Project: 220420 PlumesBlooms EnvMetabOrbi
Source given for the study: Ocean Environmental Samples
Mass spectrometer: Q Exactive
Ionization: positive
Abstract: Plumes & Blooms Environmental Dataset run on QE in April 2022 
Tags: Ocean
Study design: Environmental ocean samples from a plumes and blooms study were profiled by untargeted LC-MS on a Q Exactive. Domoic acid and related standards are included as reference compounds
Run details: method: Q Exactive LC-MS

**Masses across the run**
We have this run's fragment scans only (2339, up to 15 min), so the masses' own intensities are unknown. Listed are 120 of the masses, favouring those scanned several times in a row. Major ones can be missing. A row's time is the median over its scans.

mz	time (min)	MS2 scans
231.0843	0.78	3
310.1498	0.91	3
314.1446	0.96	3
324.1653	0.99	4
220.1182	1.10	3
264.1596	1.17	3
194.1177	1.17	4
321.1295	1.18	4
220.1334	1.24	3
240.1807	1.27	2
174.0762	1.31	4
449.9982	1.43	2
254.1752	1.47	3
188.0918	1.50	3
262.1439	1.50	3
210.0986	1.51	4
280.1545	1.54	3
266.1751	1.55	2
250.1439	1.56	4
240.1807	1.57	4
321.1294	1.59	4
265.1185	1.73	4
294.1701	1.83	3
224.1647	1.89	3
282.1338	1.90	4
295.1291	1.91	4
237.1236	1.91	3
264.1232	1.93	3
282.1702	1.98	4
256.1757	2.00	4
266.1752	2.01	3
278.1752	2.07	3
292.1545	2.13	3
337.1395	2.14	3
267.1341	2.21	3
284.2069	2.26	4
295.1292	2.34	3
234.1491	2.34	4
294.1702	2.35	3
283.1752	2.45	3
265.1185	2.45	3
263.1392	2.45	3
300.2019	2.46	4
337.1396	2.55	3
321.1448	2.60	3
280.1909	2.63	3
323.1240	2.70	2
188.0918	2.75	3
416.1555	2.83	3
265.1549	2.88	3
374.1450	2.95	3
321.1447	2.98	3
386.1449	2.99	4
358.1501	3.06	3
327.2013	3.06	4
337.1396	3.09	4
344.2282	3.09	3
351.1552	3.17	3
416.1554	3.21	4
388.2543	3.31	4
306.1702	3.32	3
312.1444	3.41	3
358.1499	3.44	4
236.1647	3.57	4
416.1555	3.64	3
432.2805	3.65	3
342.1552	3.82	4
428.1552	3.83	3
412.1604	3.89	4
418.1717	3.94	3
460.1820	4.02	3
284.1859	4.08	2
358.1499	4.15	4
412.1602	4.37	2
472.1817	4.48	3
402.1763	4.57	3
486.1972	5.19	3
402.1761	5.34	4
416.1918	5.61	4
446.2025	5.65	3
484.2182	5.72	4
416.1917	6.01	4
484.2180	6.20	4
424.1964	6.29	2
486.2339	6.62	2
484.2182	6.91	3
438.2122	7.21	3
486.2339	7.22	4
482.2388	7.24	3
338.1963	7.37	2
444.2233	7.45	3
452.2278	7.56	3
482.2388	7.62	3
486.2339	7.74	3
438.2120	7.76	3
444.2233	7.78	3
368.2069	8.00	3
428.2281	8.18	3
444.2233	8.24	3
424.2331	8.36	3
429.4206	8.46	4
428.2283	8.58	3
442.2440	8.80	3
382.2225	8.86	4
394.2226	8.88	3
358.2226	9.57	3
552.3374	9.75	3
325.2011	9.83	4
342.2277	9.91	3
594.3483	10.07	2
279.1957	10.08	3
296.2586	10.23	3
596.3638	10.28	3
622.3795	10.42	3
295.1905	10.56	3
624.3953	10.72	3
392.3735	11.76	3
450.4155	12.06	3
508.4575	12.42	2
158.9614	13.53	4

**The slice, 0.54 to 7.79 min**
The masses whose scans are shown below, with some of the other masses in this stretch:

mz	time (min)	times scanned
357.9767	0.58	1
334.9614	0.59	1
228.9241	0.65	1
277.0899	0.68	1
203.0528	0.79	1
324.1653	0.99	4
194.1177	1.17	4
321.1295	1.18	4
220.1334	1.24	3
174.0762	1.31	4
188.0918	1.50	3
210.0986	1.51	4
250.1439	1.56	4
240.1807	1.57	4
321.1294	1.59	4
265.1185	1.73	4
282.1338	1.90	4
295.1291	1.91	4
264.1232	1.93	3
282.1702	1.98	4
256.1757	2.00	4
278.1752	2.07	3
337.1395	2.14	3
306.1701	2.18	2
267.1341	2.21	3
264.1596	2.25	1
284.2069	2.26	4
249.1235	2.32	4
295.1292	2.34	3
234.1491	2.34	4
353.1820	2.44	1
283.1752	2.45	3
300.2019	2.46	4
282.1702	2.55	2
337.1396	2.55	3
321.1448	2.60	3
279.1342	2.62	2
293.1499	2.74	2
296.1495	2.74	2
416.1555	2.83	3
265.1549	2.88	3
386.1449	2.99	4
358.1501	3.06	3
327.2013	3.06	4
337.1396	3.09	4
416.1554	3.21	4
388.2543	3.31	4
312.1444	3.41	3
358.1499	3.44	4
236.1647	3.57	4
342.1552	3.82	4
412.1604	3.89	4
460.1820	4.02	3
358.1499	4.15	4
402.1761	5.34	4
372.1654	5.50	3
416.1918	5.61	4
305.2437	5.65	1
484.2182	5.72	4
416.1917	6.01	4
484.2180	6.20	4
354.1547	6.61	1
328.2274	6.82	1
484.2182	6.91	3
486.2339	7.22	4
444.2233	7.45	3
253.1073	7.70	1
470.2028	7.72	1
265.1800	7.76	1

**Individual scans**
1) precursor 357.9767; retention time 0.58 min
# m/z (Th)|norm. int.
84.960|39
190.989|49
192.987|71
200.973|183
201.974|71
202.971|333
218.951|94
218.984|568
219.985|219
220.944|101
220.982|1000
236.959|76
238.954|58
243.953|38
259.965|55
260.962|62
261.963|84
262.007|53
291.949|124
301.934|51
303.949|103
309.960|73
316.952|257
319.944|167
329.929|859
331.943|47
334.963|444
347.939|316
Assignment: Likely inorganic or metal-containing ion.

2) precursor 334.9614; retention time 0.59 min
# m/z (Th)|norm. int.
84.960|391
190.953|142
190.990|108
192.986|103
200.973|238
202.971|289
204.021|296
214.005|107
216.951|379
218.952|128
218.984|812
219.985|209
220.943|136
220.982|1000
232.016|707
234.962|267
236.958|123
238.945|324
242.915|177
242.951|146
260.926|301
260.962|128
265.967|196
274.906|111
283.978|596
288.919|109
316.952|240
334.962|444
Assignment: Likely inorganic or metal-containing ion.

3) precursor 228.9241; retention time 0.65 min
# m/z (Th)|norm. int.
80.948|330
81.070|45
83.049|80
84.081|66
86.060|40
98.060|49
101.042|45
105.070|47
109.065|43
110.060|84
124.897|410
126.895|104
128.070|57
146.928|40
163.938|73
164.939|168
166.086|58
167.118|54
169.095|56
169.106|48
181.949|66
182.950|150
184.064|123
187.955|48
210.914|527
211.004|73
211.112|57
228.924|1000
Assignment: Likely inorganic or metal-containing ion.

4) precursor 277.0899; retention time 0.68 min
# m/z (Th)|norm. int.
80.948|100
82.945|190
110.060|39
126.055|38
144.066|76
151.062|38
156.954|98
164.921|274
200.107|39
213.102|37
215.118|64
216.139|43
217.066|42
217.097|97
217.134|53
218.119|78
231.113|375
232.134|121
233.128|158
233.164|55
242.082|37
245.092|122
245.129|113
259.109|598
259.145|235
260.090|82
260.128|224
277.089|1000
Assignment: Probably not a sample metabolite as such: calcium adduct ion, CaC9H21N2O3S+.

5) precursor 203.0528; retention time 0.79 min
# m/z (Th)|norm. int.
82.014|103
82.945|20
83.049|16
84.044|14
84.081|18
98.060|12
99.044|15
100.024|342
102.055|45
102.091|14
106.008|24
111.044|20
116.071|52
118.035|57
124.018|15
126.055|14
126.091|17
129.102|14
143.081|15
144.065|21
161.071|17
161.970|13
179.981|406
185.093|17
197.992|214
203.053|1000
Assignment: Best ion formula, uncertain: C6H12NaO6+.

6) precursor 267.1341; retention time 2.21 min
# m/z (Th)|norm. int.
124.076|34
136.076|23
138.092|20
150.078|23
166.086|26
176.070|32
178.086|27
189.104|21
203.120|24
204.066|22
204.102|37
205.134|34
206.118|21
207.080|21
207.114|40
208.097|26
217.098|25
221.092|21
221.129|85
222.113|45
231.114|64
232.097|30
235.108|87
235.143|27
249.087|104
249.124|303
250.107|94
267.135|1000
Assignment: C13H19N2O4+; most likely C13H18N2O4 as [M+H]+. No structure assigned.
Peak assignments: 124.076 = C7H10NO+ loss of C6H9NO3 | 136.076 = C8H10NO+ loss of C5H9NO3 | 138.092 = C8H12NO+ loss of C5H7NO3 | 166.086 = C9H12NO2+ loss of C4H7NO2 | 176.070 = C10H10NO2+ loss of C3H9NO2 | 178.086 = C10H12NO2+ loss of C3H7NO2 | 204.066 = C11H10NO3+ | 204.102 = C12H14NO2+ loss of CH5NO2 | 205.134 = C12H17N2O+ loss of CH2O3 | 206.118 = C12H16NO2+ loss of CH3NO2 | 207.114 = C11H15N2O2+ loss of C2H4O2 | 208.097 = C11H14NO3+ loss of C2H5NO | 217.098 = C12H13N2O2+ | 221.092 = C11H13N2O3+ loss of C2H6O | 221.129 = C12H17N2O2+ loss of CH2O2 | 222.113 = C12H16NO3+ loss of CH3NO | 232.097 = C13H14NO3+ loss of H2O + NH3 | 235.108 = C12H15N2O3+ loss of CH4O | 249.124 = C13H17N2O3+ loss of H2O | 250.107 = C13H16NO4+ loss of NH3 | 267.135 = precursor

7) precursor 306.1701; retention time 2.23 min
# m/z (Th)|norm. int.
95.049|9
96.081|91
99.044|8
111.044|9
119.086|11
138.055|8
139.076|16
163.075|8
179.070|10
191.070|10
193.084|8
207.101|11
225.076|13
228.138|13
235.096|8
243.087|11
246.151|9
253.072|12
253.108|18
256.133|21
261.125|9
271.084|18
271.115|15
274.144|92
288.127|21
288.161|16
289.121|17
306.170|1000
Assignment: Tentatively COC1CC=C2CCN3CCCC4(O)COC(=O)C=C4C23C1 or a related isomer (C17H23NO4, [M+H]+).
Possible structures for C17H23NO4 [M+H]+ (probability): COC1CC=C2CCN3CCCC4(O)COC(=O)C=C4C23C1, p=0.19 | something else, p=0.81
Peak assignments: 95.049 = C6H7O+ | 96.081 = C6H10N+ | 99.044 = C5H7O2+ | 111.044 = C6H7O2+ loss of C11H17NO2 | 119.086 = C9H11+ loss of C8H13NO4 | 138.055 = C7H8NO2+ loss of C10H16O2 | 139.076 = C8H11O2+ loss of C9H13NO2 | 163.075 = C10H11O2+ loss of C7H13NO2 | 179.070 = C10H11O3+ loss of C7H13NO | 191.070 = C11H11O3+ loss of C6H13NO | 207.101 = C12H15O3+ loss of C5H9NO | 228.138 = C15H18NO+ loss of C2H6O3 | 235.096 = C13H15O4+ loss of C4H9N | 256.133 = C16H18NO2+ | 274.144 = C16H20NO3+ loss of CH4O | 306.170 = precursor

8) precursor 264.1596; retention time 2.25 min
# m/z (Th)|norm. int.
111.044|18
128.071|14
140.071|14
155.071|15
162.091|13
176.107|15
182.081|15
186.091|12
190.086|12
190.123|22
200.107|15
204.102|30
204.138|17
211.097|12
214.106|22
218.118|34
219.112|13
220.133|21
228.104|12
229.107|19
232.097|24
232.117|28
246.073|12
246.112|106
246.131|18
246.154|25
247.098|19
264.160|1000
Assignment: C15H22NO3+; most likely C15H21NO3 as [M+H]+. No structure assigned.

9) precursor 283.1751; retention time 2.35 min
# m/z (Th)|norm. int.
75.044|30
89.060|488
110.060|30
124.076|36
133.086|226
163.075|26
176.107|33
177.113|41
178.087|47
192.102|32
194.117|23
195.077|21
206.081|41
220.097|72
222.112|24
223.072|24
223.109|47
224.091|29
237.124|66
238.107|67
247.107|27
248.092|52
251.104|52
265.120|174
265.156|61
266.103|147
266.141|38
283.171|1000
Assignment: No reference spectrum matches. Formula: undetermined. By mass alone: 133.086 C6H13O3+, 124.076 C7H10NO+, 110.060 C6H8NO+, 89.060 C4H9O2+, 75.044 C3H7O2+. Possible markers: 133.086 (polyethylene glycol unit), 89.060 (polyethylene glycol unit).

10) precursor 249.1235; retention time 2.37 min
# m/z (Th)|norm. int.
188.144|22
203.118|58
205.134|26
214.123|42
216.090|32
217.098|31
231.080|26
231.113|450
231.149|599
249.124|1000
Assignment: Ion formula C13H17N2O3+; adduct and structure open.

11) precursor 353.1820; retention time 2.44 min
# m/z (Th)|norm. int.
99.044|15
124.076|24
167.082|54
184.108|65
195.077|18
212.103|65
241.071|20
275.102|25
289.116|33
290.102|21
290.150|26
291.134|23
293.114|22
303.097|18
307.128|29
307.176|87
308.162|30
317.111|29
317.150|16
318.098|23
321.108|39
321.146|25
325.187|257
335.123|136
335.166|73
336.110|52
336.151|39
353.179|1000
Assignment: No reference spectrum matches. Formula: undetermined. Losses from the precursor: CO to 325.187, CH3NO to 308.162, CH2O2 to 307.176. By mass alone: 167.082 C8H11N2O2+, 124.076 C7H10NO+, 99.044 C5H7O2+.

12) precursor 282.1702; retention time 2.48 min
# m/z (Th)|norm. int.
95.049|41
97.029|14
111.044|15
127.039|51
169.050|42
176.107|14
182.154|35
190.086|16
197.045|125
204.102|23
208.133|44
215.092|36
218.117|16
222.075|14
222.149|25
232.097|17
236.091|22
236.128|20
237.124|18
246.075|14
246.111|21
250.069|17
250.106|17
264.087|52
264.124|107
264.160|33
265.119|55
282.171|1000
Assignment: C15H24NO4+; most likely C15H23NO4 as [M+H]+. No structure assigned.

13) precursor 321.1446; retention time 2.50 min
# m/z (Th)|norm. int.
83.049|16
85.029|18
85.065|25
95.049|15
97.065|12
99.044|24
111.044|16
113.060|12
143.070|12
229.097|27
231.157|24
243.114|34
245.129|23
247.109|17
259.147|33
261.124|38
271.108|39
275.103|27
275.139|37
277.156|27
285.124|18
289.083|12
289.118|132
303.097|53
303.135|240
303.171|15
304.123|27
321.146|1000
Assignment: Ion formula C16H21N2O5+; adduct and structure open.
Peak assignments: 83.049 = C5H7O+ | 85.029 = C4H5O2+ | 85.065 = C5H9O+ | 95.049 = C6H7O+ | 97.065 = C6H9O+ | 99.044 = C5H7O2+ | 111.044 = C6H7O2+ | 113.060 = C6H9O2+ | 143.070 = C7H11O3+ loss of C9H10N2O2 | 229.097 = C13H13N2O2+ loss of C3H8O3 | 243.114 = C14H15N2O2+ loss of C2H6O3 | 245.129 = C14H17N2O2+ loss of C2H4O3 | 247.109 = C13H15N2O3+ loss of C3H6O2 | 261.124 = C14H17N2O3+ loss of C2H4O2 | 271.108 = C15H15N2O3+ | 275.103 = C14H15N2O4+ loss of C2H6O | 275.139 = C15H19N2O3+ loss of CH2O2 | 277.156 = C15H21N2O3+ loss of CO2 | 285.124 = C16H17N2O3+ loss of 2 H2O | 289.118 = C15H17N2O4+ loss of CH4O | 321.146 = precursor

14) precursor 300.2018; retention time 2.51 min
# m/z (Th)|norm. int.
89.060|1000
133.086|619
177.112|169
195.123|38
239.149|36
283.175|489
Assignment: Best structure, with high confidence: Hexaethylene glycol, OCCOCCOCCOCCOCCOCCO (C12H26O7, [M+NH4]+). Likely class: Organooxygen compounds.
Possible structures for C12H26O7 [M+NH4]+ (probability): Hexaethylene glycol, OCCOCCOCCOCCOCCOCCO, p=0.95 | something else, p=0.05
Peak assignments: 89.060 = C4H9O2+ from *CCOCCO | 133.086 = C6H13O3+ from *CCOCCOCCO | 283.175 = C12H27O7+ loss of NH3

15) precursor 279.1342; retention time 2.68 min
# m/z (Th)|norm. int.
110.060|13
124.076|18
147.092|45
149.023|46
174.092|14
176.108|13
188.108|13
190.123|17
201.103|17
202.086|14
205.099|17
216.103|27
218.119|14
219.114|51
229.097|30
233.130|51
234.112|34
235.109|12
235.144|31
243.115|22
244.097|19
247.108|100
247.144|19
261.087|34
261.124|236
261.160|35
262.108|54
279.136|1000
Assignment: Ion formula C14H19N2O4+; adduct and structure open.
Peak assignments: 110.060 = C6H8NO+ loss of C8H11NO3 | 124.076 = C7H10NO+ loss of C7H9NO3 | 147.092 = C9H11N2+ loss of C5H8O4 | 149.023 = C8H5O3+ loss of C6H14N2O | 174.092 = C11H12NO+ loss of C3H7NO3 | 176.108 = C11H14NO+ loss of C3H5NO3 | 188.108 = C12H14NO+ loss of C2H5NO3 | 190.123 = C12H16NO+ loss of C2H3NO3 | 202.086 = C12H12NO2+ loss of C2H7NO2 | 216.103 = C13H14NO2+ loss of CH5NO2 | 218.119 = C13H16NO2+ loss of CH3NO2 | 229.097 = C13H13N2O2+ | 234.112 = C13H16NO3+ loss of CH3NO | 235.109 = C12H15N2O3+ loss of C2H4O | 235.144 = C13H19N2O2+ loss of CO2 | 244.097 = C14H14NO3+ loss of H2O + NH3 | 247.108 = C13H15N2O3+ loss of CH4O | 261.124 = C14H17N2O3+ loss of H2O | 262.108 = C14H16NO4+ loss of NH3 | 279.136 = precursor

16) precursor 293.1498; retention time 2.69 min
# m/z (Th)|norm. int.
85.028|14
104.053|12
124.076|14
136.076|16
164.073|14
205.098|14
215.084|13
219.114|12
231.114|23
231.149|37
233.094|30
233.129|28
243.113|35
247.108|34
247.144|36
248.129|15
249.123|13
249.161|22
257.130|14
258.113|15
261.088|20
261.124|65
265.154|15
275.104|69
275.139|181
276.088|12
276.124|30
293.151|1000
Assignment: Ion formula C15H21N2O4+; adduct and structure open.
Peak assignments: 85.028 = C4H5O2+ | 124.076 = C7H10NO+ loss of C8H11NO3 | 136.076 = C8H10NO+ loss of C7H11NO3 | 205.098 = C11H13N2O2+ loss of C4H8O2 | 231.149 = C14H19N2O+ loss of CH2O3 | 233.129 = C13H17N2O2+ loss of C2H4O2 | 243.113 = C14H15N2O2+ | 247.108 = C13H15N2O3+ loss of C2H6O | 247.144 = C14H19N2O2+ loss of CH2O2 | 248.129 = C14H18NO3+ loss of CH3NO | 249.123 = C13H17N2O3+ loss of C2H4O | 249.161 = C14H21N2O2+ loss of CO2 | 257.130 = C15H17N2O2+ loss of 2 H2O | 258.113 = C15H16NO3+ loss of H2O + NH3 | 261.124 = C14H17N2O3+ loss of CH4O | 265.154 = C14H21N2O3+ loss of CO | 275.139 = C15H19N2O3+ loss of H2O | 276.124 = C15H18NO4+ loss of NH3 | 293.151 = precursor

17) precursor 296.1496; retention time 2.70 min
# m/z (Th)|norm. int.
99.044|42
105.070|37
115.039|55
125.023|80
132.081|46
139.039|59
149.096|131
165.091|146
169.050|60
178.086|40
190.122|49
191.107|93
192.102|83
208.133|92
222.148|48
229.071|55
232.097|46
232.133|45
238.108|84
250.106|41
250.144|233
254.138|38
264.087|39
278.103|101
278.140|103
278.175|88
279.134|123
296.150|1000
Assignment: C15H22NO5+; most likely C15H21NO5 as [M+H]+. No structure assigned.
Peak assignments: 99.044 = C5H7O2+ loss of C10H15NO3 | 105.070 = C8H9+ loss of C7H13NO5 | 115.039 = C5H7O3+ loss of C10H15NO2 | 125.023 = C6H5O3+ loss of C9H17NO2 | 132.081 = C9H10N+ loss of C6H12O5 | 139.039 = C7H7O3+ loss of C8H15NO2 | 149.096 = C10H13O+ loss of C5H9NO4 | 165.091 = C10H13O2+ loss of C5H9NO3 | 169.050 = C8H9O4+ loss of C7H13NO | 178.086 = C10H12NO2+ loss of C5H10O3 | 190.122 = C12H16NO+ loss of C3H6O4 | 191.107 = C12H15O2+ loss of C3H7NO3 | 192.102 = C11H14NO2+ loss of C4H8O3 | 208.133 = C12H18NO2+ loss of C3H4O3 | 222.148 = C13H20NO2+ loss of C2H2O3 | 232.097 = C13H14NO3+ | 232.133 = C14H18NO2+ loss of CH2O2 + H2O | 238.108 = C12H16NO4+ loss of C3H6O | 250.144 = C14H20NO3+ loss of CH2O2 | 254.138 = C13H20NO4+ loss of C2H2O | 296.150 = precursor

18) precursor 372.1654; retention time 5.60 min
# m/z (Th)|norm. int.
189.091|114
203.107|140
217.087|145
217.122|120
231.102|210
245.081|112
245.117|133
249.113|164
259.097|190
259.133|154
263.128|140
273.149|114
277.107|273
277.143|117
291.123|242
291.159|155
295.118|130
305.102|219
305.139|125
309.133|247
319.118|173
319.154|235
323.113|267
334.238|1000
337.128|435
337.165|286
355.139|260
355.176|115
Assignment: C17H26NO8+; most likely C17H22O8 as [M+NH4]+. No structure assigned.
Peak assignments: 189.091 = C12H13O2+ loss of C5H13NO6 | 203.107 = C13H15O2+ loss of C4H11NO6 | 217.122 = C14H17O2+ loss of C3H9NO6 | 231.102 = C14H15O3+ | 245.081 = C14H13O4+ | 245.117 = C15H17O3+ | 249.113 = C14H17O4+ loss of C3H9NO4 | 259.097 = C15H15O4+ | 259.133 = C16H19O3+ | 263.128 = C15H19O4+ loss of C2H7NO4 | 277.107 = C15H17O5+ | 277.143 = C16H21O4+ loss of CH5NO4 | 291.123 = C16H19O5+ | 295.118 = C15H19O6+ loss of C2H7NO2 | 305.102 = C16H17O6+ | 309.133 = C16H21O6+ loss of CH5NO2 | 319.118 = C17H19O6+ loss of 2 H2O + NH3 | 323.113 = C16H19O7+ | 337.128 = C17H21O7+ loss of H2O + NH3 | 355.139 = C17H23O8+ loss of NH3

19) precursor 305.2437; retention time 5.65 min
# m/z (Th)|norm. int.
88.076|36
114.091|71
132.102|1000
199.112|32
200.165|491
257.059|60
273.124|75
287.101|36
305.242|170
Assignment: Best ion formula, uncertain: C15H33N2O4+. This ion alone may not settle the call.
Peak assignments: 114.091 = C6H12NO+ loss of C9H21NO3 | 132.102 = C6H14NO2+ loss of C9H19NO2 | 200.165 = C11H22NO2+ loss of C4H11NO2 | 305.242 = precursor

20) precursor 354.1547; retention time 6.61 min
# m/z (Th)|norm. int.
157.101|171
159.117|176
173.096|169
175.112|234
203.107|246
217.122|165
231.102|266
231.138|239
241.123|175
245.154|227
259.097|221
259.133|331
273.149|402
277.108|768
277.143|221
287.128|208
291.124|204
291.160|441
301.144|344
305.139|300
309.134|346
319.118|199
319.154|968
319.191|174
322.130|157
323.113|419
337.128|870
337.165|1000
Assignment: C17H24NO7+; most likely C17H20O7 as [M+NH4]+. No structure assigned.
Peak assignments: 157.101 = C12H13+ loss of C5H11NO7 | 159.117 = C12H15+ loss of C5H9NO7 | 173.096 = C12H13O+ loss of C5H11NO6 | 175.112 = C12H15O+ loss of C5H9NO6 | 203.107 = C13H15O2+ loss of C4H9NO5 | 217.122 = C14H17O2+ loss of C3H7NO5 | 231.102 = C14H15O3+ loss of C3H9NO4 | 231.138 = C15H19O2+ loss of C2H5NO5 | 241.123 = C16H17O2+ | 245.154 = C16H21O2+ loss of CH3NO5 | 259.097 = C15H15O4+ | 259.133 = C16H19O3+ loss of CH5NO4 | 277.108 = C15H17O5+ loss of C2H7NO2 | 277.143 = C16H21O4+ loss of CH3NO3 | 309.134 = C16H21O6+ loss of CH3NO | 319.118 = C17H19O6+ loss of H2O + NH3 | 322.130 = C16H20NO6+ loss of CH4O | 323.113 = C16H19O7+ loss of CH5N | 337.128 = C17H21O7+ loss of NH3

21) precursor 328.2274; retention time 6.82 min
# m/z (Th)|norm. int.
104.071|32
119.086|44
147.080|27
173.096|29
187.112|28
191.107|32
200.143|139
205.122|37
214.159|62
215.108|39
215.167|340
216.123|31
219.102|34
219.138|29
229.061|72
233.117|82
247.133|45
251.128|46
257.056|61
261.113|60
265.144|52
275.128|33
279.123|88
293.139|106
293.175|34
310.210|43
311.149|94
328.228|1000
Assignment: Ion formula C21H30NO2+; adduct and structure open.

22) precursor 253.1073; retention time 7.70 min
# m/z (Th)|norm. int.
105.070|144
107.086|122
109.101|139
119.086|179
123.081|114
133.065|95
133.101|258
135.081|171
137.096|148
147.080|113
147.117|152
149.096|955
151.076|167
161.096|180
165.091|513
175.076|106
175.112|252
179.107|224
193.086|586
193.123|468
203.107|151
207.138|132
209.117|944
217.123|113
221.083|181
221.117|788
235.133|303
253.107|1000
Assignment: Ion formula C13H17O5+; adduct and structure open.
Peak assignments: 105.070 = C8H9+ loss of C5H8O5 | 107.086 = C8H11+ loss of C5H6O5 | 109.101 = C8H13+ loss of C5H4O5 | 119.086 = C9H11+ loss of C4H6O5 | 123.081 = C8H11O+ loss of C5H6O4 | 133.065 = C9H9O+ loss of C4H8O4 | 133.101 = C10H13+ loss of C3H4O5 | 135.081 = C9H11O+ loss of C4H6O4 | 137.096 = C9H13O+ loss of C4H4O4 | 147.080 = C10H11O+ loss of C3H6O4 | 147.117 = C11H15+ loss of C2H2O5 | 149.096 = C10H13O+ loss of C3H4O4 | 151.076 = C9H11O2+ loss of C4H6O3 | 161.096 = C11H13O+ loss of C2H4O4 | 165.091 = C10H13O2+ loss of C3H4O3 | 175.076 = C11H11O2+ loss of C2H6O3 | 175.112 = C12H15O+ loss of CH2O4 | 179.107 = C11H15O2+ loss of C2H2O3 | 193.086 = C11H13O3+ loss of C2H4O2 | 209.117 = C12H17O3+ loss of CO2 | 253.107 = precursor

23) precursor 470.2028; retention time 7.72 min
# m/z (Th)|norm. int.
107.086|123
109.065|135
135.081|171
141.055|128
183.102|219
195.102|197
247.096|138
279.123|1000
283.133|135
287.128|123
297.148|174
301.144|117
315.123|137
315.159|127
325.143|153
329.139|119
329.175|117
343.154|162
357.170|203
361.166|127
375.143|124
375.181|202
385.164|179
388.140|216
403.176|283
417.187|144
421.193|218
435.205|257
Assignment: Ion formula C22H32NO10+; adduct and structure open.
Peak assignments: 107.086 = C8H11+ | 109.065 = C7H9O+ | 135.081 = C9H11O+ | 141.055 = C7H9O3+ | 183.102 = C10H15O3+ | 195.102 = C11H15O3+ | 247.096 = C14H15O4+ | 279.123 = C15H19O5+ loss of C7H13NO5 | 287.128 = C17H19O4+ loss of C5H13NO6 | 297.148 = C19H21O3+ | 301.144 = C18H21O4+ loss of C4H11NO6 | 315.159 = C19H23O4+ loss of C3H9NO6 | 325.143 = C20H21O4+ | 329.139 = C19H21O5+ | 329.175 = C20H25O4+ loss of C2H7NO6 | 343.154 = C20H23O5+ | 357.170 = C21H25O5+ | 361.166 = C20H25O6+ loss of C2H7NO4 | 375.181 = C21H27O6+ loss of CH5NO4 | 388.140 = C20H22NO7+

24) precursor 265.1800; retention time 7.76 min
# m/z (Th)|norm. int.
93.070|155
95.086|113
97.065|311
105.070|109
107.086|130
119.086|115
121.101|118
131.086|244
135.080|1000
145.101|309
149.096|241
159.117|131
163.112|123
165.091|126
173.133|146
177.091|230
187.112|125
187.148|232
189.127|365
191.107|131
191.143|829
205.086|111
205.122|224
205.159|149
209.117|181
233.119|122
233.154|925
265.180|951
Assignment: C16H25O3+; most likely C16H24O3 as [M+H]+. No structure assigned.
Peak assignments: 93.070 = C7H9+ loss of C9H16O3 | 95.086 = C7H11+ loss of C9H14O3 | 97.065 = C6H9O+ loss of C10H16O2 | 105.070 = C8H9+ loss of C8H16O3 | 107.086 = C8H11+ loss of C8H14O3 | 119.086 = C9H11+ loss of C7H14O3 | 121.101 = C9H13+ loss of C7H12O3 | 131.086 = C10H11+ loss of C6H14O3 | 135.080 = C9H11O+ loss of C7H14O2 | 145.101 = C11H13+ loss of C5H12O3 | 149.096 = C10H13O+ loss of C6H12O2 | 159.117 = C12H15+ loss of C4H10O3 | 163.112 = C11H15O+ loss of C5H10O2 | 165.091 = C10H13O2+ loss of C6H12O | 173.133 = C13H17+ loss of C3H8O3 | 177.091 = C11H13O2+ loss of C5H12O | 187.112 = C13H15O+ | 187.148 = C14H19+ loss of C2H6O3 | 189.127 = C13H17O+ loss of C3H8O2 | 191.107 = C12H15O2+ loss of C4H10O | 191.143 = C13H19O+ loss of C3H6O2 | 205.122 = C13H17O2+ loss of C3H8O | 205.159 = C14H21O+ loss of C2H4O2 | 209.117 = C12H17O3+ loss of C4H8 | 233.154 = C15H21O2+ loss of CH4O | 265.180 = precursor

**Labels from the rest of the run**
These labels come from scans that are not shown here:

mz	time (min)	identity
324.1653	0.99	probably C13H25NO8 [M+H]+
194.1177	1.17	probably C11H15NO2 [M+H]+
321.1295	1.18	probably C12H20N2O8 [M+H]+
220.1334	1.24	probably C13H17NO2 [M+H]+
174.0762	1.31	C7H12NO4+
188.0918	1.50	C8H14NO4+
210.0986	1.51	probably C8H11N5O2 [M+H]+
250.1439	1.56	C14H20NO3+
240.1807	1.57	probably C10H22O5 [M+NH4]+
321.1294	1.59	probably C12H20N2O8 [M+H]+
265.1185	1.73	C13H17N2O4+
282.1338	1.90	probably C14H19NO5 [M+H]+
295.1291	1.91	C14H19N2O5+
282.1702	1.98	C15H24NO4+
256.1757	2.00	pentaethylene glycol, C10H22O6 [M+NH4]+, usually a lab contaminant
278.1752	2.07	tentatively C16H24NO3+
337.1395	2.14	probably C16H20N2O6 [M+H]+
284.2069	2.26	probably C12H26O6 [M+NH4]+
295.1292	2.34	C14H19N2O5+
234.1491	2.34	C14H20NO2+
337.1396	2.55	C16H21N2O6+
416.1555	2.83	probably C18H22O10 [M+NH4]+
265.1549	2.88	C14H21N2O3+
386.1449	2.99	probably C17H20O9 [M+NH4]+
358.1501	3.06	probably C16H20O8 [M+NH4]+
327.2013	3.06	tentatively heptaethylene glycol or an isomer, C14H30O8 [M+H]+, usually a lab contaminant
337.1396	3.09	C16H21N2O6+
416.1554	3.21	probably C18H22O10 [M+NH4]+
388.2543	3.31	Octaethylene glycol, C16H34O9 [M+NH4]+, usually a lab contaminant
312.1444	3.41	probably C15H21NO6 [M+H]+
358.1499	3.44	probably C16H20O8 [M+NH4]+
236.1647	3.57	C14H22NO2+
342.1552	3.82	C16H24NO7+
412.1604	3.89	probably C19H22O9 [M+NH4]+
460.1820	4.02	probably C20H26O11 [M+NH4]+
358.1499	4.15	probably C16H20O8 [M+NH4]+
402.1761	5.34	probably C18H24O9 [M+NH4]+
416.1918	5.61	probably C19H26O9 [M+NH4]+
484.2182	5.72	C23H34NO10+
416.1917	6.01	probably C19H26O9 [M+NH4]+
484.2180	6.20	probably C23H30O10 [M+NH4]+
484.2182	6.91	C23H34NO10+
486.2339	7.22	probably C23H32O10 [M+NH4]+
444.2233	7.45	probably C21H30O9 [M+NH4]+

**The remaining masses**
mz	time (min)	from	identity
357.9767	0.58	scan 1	probably an inorganic or metal-containing ion
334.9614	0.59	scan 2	probably an inorganic or metal-containing ion
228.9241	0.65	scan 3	probably an inorganic or metal-containing ion
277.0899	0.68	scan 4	probably a calcium adduct ion
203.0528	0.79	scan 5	tentatively C6H12NaO6+
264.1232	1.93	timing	probably [M+H-H2O]+ of the molecule that gives 282.1338 (C14H19NO5)
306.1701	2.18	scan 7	tentatively COC1CC=C2CCN3CCCC4(O)COC(=O)C=C4C23C1 or an isomer, C17H23NO4 [M+H]+
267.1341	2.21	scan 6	probably C13H18N2O4 [M+H]+
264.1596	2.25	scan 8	probably C15H21NO3 [M+H]+
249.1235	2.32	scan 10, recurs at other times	probably C13H17N2O3+ (perhaps background, or a peak's tail)
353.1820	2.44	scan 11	unassigned
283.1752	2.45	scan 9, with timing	probably [M+H]+ of the molecule that gives 300.2019 (Hexaethylene glycol), usually a lab contaminant
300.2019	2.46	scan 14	Hexaethylene glycol, C12H26O7 [M+NH4]+, usually a lab contaminant
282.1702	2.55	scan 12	probably C15H23NO4 [M+H]+
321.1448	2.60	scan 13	C16H21N2O5+
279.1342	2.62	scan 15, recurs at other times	C14H19N2O4+ (perhaps background, or a peak's tail)
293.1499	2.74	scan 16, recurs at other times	C15H21N2O4+ (perhaps background, or a peak's tail)
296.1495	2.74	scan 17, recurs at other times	probably C15H21NO5 [M+H]+ (perhaps background, or a peak's tail)
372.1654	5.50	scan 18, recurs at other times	probably C17H22O8 [M+NH4]+ (perhaps background, or a peak's tail)
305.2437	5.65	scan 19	tentatively C15H33N2O4+
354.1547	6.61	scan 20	probably C17H20O7 [M+NH4]+
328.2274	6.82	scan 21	probably C21H30NO2+
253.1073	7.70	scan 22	C13H17O5+
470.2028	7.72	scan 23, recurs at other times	C22H32NO10+ (perhaps background, or a peak's tail)
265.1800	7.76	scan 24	probably C16H24O3 [M+H]+

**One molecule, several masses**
- At 1.90 min, 2 masses probably come from one molecule, C14H19NO5: 282.1338 [M+H]+ and 264.1232 [M+H-H2O]+.
- At 2.46 min, 2 masses probably come from one molecule, Hexaethylene glycol (C12H26O7), usually a lab contaminant: 300.2019 [M+NH4]+ and 283.1752 [M+H]+.